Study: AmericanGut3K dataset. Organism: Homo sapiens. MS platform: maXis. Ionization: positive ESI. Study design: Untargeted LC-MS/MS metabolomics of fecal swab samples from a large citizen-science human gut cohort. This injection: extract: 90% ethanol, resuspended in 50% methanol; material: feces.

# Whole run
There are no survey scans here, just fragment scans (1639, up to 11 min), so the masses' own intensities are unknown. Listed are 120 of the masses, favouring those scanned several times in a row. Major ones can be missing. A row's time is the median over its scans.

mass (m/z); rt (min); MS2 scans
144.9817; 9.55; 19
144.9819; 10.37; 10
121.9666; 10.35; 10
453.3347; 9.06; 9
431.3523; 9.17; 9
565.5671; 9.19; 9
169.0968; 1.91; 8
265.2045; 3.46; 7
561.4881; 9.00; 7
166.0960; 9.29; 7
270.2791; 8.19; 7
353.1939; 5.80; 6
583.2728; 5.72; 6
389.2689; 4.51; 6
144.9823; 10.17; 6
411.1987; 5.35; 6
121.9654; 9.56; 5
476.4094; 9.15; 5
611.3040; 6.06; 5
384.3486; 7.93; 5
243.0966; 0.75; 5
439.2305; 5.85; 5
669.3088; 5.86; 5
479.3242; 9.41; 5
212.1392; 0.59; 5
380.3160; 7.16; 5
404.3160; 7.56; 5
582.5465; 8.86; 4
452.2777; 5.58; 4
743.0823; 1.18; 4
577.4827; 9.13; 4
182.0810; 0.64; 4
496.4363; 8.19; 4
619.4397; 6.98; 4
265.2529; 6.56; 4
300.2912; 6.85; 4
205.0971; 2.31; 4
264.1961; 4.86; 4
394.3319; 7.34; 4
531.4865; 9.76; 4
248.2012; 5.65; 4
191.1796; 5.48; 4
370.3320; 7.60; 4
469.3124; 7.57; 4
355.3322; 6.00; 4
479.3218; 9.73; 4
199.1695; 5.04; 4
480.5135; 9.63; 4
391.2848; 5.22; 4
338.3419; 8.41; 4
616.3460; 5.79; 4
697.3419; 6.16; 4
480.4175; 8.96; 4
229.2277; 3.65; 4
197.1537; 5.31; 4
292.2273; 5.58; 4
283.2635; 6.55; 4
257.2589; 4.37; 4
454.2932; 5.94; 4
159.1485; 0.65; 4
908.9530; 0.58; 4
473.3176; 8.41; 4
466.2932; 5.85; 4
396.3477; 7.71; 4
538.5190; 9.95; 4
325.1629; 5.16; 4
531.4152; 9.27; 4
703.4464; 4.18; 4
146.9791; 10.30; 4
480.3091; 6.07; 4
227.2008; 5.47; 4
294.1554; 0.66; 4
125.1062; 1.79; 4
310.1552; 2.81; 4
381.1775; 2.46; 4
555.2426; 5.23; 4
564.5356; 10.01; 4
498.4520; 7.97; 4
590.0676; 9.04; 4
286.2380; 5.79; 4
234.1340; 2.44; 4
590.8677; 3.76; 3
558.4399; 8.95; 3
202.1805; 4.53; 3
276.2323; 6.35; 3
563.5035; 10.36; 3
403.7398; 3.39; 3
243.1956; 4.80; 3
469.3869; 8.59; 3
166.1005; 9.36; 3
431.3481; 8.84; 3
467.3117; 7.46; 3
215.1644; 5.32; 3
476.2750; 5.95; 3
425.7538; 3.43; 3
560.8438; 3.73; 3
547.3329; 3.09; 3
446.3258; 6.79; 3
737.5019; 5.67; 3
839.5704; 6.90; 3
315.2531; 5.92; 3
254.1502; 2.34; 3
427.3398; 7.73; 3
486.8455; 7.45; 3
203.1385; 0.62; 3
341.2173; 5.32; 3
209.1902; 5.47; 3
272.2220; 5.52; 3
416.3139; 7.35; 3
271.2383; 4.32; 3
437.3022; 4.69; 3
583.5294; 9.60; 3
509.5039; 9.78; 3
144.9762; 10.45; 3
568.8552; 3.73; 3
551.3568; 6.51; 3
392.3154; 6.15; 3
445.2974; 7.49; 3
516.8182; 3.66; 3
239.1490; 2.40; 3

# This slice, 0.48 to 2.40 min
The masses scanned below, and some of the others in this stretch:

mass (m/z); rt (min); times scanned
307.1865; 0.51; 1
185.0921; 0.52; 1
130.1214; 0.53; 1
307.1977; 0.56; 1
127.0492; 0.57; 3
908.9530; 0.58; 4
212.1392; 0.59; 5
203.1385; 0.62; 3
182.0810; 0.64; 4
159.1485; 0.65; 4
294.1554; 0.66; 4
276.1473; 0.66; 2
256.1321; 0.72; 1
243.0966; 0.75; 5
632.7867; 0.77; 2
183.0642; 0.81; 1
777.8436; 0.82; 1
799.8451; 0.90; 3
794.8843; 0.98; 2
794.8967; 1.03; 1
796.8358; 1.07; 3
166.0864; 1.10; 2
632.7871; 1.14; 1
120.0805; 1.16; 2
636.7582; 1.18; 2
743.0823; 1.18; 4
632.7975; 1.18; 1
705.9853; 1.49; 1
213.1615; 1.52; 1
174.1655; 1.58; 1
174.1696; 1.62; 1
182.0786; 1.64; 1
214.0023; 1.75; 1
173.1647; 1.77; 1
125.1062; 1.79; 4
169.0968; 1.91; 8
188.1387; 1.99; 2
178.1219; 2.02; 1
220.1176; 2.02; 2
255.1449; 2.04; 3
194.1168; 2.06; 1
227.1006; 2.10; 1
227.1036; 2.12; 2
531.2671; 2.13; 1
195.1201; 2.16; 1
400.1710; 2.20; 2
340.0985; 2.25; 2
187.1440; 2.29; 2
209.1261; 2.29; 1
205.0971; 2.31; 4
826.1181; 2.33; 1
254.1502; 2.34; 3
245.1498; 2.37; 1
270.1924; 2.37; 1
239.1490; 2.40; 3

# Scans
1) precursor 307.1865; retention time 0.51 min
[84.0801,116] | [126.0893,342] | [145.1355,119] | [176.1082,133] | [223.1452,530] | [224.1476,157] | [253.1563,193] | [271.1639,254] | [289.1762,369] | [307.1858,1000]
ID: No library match. Formula: undetermined. Losses from the precursor: H2O to 289.1762, 2 H2O to 271.1639.

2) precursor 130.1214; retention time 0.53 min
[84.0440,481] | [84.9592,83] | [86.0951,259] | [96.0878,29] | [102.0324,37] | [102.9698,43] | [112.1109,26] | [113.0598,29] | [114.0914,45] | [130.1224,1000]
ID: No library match. Formula: undetermined. Fragments with one fitting formula: 114.0914 C6H12NO+.

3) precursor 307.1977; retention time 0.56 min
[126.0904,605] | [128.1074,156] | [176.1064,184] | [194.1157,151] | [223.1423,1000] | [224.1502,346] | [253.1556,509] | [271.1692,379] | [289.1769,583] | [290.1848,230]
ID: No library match. Formula: undetermined. Fragments with one fitting formula: 128.1074 C7H14NO+.

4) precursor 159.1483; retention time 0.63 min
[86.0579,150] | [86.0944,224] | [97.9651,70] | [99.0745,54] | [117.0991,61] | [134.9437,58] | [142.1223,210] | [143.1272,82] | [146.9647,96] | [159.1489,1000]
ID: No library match. Formula: undetermined. Losses from the precursor: NH3 to 142.1223. Fragments with one fitting formula: 142.1223 C8H16NO+.

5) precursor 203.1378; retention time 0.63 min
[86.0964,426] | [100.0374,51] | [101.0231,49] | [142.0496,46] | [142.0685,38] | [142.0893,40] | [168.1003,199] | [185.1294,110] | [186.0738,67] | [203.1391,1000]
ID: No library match. Formula: undetermined. Losses from the precursor: H2O + NH3 to 168.1003. Fragments with one fitting formula: 101.0231 C4H5O3+, 86.0964 C5H12N+.

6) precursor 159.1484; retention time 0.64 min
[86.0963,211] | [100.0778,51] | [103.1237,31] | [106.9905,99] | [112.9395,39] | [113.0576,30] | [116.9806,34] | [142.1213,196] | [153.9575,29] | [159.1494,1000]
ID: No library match. Formula: undetermined. Losses from the precursor: NH3 to 142.1213. Fragments with one fitting formula: 86.0963 C5H12N+.

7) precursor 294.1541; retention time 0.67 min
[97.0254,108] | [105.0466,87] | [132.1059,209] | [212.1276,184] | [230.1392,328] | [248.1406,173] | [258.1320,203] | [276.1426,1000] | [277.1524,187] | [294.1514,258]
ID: Ion formula C12H24NO7+; adduct and structure open. A better scan would help confirm this.

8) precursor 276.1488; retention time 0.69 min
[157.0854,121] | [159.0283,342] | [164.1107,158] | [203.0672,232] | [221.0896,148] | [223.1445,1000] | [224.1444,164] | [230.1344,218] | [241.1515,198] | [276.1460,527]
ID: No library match. Formula: undetermined.

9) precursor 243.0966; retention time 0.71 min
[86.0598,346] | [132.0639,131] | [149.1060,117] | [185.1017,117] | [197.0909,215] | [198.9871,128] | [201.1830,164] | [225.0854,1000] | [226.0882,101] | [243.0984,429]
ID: Best ion formula, uncertain: C10H15N2O5+. A better scan would help confirm this.

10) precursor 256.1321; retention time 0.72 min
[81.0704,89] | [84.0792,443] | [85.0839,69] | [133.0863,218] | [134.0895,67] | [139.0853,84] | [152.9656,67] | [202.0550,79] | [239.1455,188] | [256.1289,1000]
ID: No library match. Formula: undetermined. Fragments with one fitting formula: 133.0863 C6H13O3+.

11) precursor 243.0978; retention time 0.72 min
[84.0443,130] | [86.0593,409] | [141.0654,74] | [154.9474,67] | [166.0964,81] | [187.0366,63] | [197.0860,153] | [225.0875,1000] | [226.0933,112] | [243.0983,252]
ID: Ion C10H15N2O5+, likely [M+H]+ of C10H14N2O5; structure open. Likely class: Carboxylic acids and derivatives.
Chance of each structure for C10H14N2O5 [M+H]+:
  O=C(O)CCC1NC(=O)C2CC(O)CN2C1=O (in silico) 0.21
  not listed 0.79
Peak formulas, by exact mass:
  84.0443 C4H6NO+ (loss of C6H9NO4)
  86.0593 C4H8NO+ (loss of C6H7NO4)
  141.0654 C6H9N2O2+ (loss of C4H6O3)
  225.0875 C10H13N2O4+ (loss of H2O)
  243.0983 precursor

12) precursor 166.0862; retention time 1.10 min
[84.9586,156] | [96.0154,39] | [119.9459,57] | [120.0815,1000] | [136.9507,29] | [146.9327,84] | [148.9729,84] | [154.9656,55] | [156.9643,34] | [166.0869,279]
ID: Ion C9H12NO2+, likely [M+H]+ of C9H11NO2; structure open.
Chance of each structure for C9H11NO2 [M+H]+:
  Phenylalanine, NC(Cc1ccccc1)C(=O)O 0.16
  not listed 0.84
Peak formulas, by exact mass:
  120.0815 C8H10N+ (loss of CH2O2)
  166.0869 precursor

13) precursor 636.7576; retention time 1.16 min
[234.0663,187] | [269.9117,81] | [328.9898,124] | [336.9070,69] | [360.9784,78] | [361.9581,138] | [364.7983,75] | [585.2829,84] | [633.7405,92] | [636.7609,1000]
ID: Likely inorganic or metal-containing ion.

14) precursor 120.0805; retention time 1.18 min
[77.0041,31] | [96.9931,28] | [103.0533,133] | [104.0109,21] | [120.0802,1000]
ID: Ion formula C8H10N+; adduct and structure open. A better scan would help confirm this.
Peak formulas, by exact mass:
  103.0533 C8H7+ (loss of NH3)
  120.0802 precursor

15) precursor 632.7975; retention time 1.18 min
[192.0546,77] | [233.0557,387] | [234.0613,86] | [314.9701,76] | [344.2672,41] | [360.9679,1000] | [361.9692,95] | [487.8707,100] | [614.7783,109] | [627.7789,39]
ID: Likely inorganic or metal-containing ion.

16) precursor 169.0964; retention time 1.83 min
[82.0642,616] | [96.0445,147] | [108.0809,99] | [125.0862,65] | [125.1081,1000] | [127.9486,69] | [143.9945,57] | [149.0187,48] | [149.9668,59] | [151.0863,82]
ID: Best ion formula, uncertain: C8H13N2O2+.
Peak formulas, by exact mass:
  82.0642 C5H8N+ (loss of C3H5NO2)
  96.0445 C5H6NO+ (loss of C3H7NO)
  108.0809 C7H10N+ (loss of CH3NO2)
  125.1081 C7H13N2+ (loss of CO2)
  151.0863 C8H11N2O+ (loss of H2O)

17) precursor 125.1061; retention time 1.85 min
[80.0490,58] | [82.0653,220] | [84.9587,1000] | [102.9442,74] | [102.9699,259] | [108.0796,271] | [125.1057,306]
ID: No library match. Formula: undetermined. Losses from the precursor: NH3 to 108.0796. Fragments with one fitting formula: 82.0653 C5H8N+, 80.0490 C5H6N+.

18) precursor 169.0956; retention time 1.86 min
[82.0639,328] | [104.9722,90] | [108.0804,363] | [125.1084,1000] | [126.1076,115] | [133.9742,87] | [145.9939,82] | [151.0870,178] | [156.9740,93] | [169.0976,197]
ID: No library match. Formula: undetermined. Fragments with one fitting formula: 151.0870 C8H11N2O+, 108.0804 C7H10N+.

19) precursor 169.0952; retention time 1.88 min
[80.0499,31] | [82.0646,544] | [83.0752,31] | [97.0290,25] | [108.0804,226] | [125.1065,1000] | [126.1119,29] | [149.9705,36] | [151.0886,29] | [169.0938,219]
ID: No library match. Formula: undetermined. Fragments with one fitting formula: 108.0804 C7H10N+, 82.0646 C5H8N+.

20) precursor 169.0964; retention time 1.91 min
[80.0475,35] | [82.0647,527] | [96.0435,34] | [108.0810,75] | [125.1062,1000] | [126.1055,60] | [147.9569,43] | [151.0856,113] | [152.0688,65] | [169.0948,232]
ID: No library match. Formula: undetermined. Losses from the precursor: H2O to 151.0856, CO2 to 125.1062. Fragments with one fitting formula: 108.0810 C7H10N+, 82.0647 C5H8N+.

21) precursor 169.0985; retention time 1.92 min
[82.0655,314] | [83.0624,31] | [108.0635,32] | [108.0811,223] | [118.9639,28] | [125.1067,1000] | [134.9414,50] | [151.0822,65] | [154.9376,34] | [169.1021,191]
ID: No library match. Formula: undetermined. Fragments with one fitting formula: 125.1067 C7H13N2+, 108.0811 C7H10N+, 82.0655 C5H8N+.

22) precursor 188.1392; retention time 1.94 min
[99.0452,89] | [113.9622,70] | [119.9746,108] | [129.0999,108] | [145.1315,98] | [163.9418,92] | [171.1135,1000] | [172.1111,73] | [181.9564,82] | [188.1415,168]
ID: Ion C8H18N3O2+, likely [M+H]+ of C8H17N3O2; structure open.
Peak formulas, by exact mass:
  171.1135 C8H15N2O2+ (loss of NH3)

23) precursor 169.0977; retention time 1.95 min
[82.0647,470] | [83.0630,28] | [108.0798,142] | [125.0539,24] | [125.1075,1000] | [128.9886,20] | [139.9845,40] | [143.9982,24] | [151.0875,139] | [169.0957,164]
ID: Best ion formula, uncertain: C8H13N2O2+. A better scan would help confirm this.
Peak formulas, by exact mass:
  82.0647 C5H8N+ (loss of C3H5NO2)
  108.0798 C7H10N+ (loss of CH3NO2)
  125.1075 C7H13N2+ (loss of CO2)
  169.0957 precursor

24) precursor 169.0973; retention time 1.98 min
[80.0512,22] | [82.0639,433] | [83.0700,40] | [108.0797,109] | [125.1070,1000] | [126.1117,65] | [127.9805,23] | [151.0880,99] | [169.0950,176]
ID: Best ion formula, uncertain: C8H13N2O2+. A better scan would help confirm this.
Peak formulas, by exact mass:
  108.0797 C7H10N+ (loss of CH3NO2)
  125.1070 C7H13N2+ (loss of CO2)
  169.0950 precursor

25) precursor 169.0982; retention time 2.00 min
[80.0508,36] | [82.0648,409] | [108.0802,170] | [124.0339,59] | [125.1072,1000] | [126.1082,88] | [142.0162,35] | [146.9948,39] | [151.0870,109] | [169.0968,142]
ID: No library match. Formula: undetermined. Losses from the precursor: H2O to 151.0870, CO2 to 125.1072. Fragments with one fitting formula: 151.0870 C8H11N2O+, 125.1072 C7H13N2+, 108.0802 C7H10N+, 82.0648 C5H8N+.

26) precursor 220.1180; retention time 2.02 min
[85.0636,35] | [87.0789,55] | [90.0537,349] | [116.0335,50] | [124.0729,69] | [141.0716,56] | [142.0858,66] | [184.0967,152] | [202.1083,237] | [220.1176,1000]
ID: Ion formula C9H18NO5+; adduct and structure open. A better scan would help confirm this.

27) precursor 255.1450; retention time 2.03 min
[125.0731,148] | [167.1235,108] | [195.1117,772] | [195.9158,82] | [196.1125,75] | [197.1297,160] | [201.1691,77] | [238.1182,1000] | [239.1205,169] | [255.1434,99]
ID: Ion formula C11H19N4O3+; adduct and structure open.
Peak formulas, by exact mass:
  195.1117 C10H15N2O2+ (loss of CH4N2O)
  238.1182 C11H16N3O3+ (loss of NH3)
  255.1434 precursor

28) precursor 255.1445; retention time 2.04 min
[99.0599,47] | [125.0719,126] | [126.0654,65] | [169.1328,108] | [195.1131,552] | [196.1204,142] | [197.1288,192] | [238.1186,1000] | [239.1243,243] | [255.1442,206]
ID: Best ion formula, uncertain: C11H19N4O3+. A better scan would help confirm this.
Peak formulas, by exact mass:
  126.0654 C5H8N3O+ (loss of C6H11NO2)
  169.1328 C9H17N2O+ (loss of C2H2N2O2)
  195.1131 C10H15N2O2+ (loss of CH4N2O)
  196.1204 C10H16N2O2+•
  197.1288 C10H17N2O2+ (loss of CH2N2O)
  238.1186 C11H16N3O3+ (loss of NH3)
  255.1442 precursor

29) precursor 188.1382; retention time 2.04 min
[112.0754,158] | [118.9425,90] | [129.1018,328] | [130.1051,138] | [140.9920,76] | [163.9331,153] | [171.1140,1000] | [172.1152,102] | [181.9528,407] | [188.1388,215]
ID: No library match. Formula: undetermined. Fragments with one fitting formula: 129.1018 C6H13N2O+, 112.0754 C6H10NO+.

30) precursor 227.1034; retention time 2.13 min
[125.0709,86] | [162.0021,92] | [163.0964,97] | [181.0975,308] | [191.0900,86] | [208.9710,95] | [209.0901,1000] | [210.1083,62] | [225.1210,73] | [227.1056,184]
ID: Ion formula C10H15N2O4+; adduct and structure open. A better scan would help confirm this.

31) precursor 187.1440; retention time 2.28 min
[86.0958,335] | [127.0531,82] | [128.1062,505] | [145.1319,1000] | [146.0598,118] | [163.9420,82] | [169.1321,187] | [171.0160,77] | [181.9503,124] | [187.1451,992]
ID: Ion formula C9H19N2O2+; adduct and structure open. A better scan would help confirm this.

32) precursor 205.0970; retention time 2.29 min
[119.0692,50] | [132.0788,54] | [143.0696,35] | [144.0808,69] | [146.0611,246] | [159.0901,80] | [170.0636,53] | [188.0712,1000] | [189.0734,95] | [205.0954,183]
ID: Likely Tryptophan, NC(Cc1c[nH]c2ccccc12)C(=O)O (C11H12N2O2, [M+H]+). Likely class: Indoles and derivatives. A better scan would help confirm this.
Chance of each structure for C11H12N2O2 [M+H]+:
  Tryptophan, NC(Cc1c[nH]c2ccccc12)C(=O)O 0.87
  not listed 0.13
Peak formulas, by exact mass:
  144.0808 C10H10N+ (loss of CH3NO2)
  188.0712 C11H10NO2+ (loss of NH3)
  205.0954 precursor

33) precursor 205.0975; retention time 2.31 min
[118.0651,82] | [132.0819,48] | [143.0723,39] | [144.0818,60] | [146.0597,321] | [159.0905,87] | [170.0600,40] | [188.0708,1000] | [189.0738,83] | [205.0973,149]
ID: Tryptophan, C11H12N2O2, [M+H]+, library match (level 2). SMILES NC(Cc1c[nH]c2ccccc12)C(=O)O Ambiguous: O=C(O)CNCc1c[nH]c2ccccc12 fits too. Class: Indoles and derivatives.
Peak formulas, by exact mass:
  118.0651 C8H8N+ (loss of C3H5NO2)
  146.0597 C9H8NO+ (loss of C2H5NO)
  170.0600 C11H8NO+ (loss of H2O + NH3)
  188.0708 C11H10NO2+ (loss of NH3)
  205.0973 precursor

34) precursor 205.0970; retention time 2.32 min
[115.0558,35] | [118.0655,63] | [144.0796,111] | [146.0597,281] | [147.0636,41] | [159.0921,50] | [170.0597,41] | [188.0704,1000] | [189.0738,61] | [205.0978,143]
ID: [M+H]+, C11H12N2O2, O=C(O)C(N)Cc1c[nH]c2ccccc12, Tryptophan [level 2] The isomer O=C(O)CNCc1c[nH]c2ccccc12 fits about as well. Compound class: Organoheterocyclic compounds > Indoles and derivatives.
Peak formulas, by exact mass:
  118.0655 C8H8N+ (loss of C3H5NO2)
  146.0597 C9H8NO+ (loss of C2H5NO)
  159.0921 C10H11N2+ (loss of CH2O2)
  170.0597 C11H8NO+ (loss of H2O + NH3)
  188.0704 C11H10NO2+ (loss of NH3)
  205.0978 precursor

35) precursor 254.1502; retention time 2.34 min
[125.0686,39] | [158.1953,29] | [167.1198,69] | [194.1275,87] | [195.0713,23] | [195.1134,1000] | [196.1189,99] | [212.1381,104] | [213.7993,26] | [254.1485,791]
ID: Likely 2-(hexanoylamino)-3-(1H-imidazol-5-yl)propanoic acid, CCCCCC(=O)NC(Cc1cnc[nH]1)C(=O)O or a close isomer (C12H19N3O3, [M+H]+). Likely class: Carboxylic acids and derivatives. A better scan would help confirm this.
Chance of each structure for C12H19N3O3 [M+H]+:
  2-(hexanoylamino)-3-(1H-imidazol-5-yl)propanoic acid, CCCCCC(=O)NC(Cc1cnc[nH]1)C(=O)O 0.34
  His-C6:0, CCCCCC(=O)NC(Cc1ncc[nH]1)C(=O)O 0.04
  not listed 0.62
Peak formulas, by exact mass:
  195.1134 C10H15N2O2+ (loss of C2H5NO)
  254.1485 precursor

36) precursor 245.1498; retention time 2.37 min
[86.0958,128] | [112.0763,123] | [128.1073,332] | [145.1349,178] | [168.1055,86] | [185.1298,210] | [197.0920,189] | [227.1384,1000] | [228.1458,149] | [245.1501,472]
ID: Ion C11H21N2O4+, likely [M+H]+ of C11H20N2O4; structure open.
Chance of each structure for C11H20N2O4 [M+H]+:
  CC(=O)NCCCCCNC(=O)CCC(=O)O (in silico) 0.20
  not listed 0.80
Peak formulas, by exact mass:
  86.0958 C5H12N+ (loss of C6H9NO4)
  112.0763 C6H10NO+ (loss of C5H11NO3)
  128.1073 C7H14NO+ (loss of C4H7NO3)
  197.0920 C9H13N2O3+
  227.1384 C11H19N2O3+ (loss of H2O)
  245.1501 precursor

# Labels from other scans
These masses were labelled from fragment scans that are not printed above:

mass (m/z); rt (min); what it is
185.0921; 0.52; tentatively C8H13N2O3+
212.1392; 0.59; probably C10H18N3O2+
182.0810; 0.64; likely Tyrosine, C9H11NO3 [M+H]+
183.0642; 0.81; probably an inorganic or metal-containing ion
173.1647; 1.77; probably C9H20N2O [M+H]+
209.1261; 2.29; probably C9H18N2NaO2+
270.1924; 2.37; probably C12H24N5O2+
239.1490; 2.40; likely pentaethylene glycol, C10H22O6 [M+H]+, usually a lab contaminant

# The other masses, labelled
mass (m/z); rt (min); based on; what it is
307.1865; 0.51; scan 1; unassigned
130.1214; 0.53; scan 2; unassigned
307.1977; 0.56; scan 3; unassigned
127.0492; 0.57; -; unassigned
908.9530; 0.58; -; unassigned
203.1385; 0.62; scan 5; unassigned
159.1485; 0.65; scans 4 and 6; unassigned
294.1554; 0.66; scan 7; probably C12H24NO7+
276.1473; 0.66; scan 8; unassigned
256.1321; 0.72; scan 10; unassigned
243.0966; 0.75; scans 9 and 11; probably C10H14N2O5 [M+H]+
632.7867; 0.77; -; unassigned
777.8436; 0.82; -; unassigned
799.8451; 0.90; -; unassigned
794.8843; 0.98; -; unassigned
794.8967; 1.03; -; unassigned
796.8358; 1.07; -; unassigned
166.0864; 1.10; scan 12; probably C9H11NO2 [M+H]+
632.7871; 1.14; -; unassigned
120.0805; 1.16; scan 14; probably C8H10N+
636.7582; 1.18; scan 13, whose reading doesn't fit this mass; unassigned
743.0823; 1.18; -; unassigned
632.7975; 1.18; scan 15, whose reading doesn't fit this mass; unassigned
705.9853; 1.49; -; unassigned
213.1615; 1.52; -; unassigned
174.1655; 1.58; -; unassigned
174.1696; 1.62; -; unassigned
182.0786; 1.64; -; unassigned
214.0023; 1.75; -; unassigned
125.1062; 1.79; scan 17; unassigned
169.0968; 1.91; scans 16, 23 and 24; tentatively C8H13N2O2+
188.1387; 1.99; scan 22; probably C8H17N3O2 [M+H]+
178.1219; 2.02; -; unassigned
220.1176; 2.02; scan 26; probably C9H18NO5+
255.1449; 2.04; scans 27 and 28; C11H19N4O3+
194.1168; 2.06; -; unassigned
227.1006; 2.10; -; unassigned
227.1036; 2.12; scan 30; probably C10H15N2O4+
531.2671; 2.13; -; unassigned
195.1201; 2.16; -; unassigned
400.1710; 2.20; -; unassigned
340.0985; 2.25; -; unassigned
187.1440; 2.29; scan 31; probably C9H19N2O2+
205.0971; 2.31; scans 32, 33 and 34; likely Tryptophan, C11H12N2O2 [M+H]+
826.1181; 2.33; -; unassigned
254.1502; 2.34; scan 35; likely 2-(hexanoylamino)-3-(1H-imidazol-5-yl)propanoic acid or an isomer, C12H19N3O3 [M+H]+
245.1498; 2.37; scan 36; probably C11H20N2O4 [M+H]+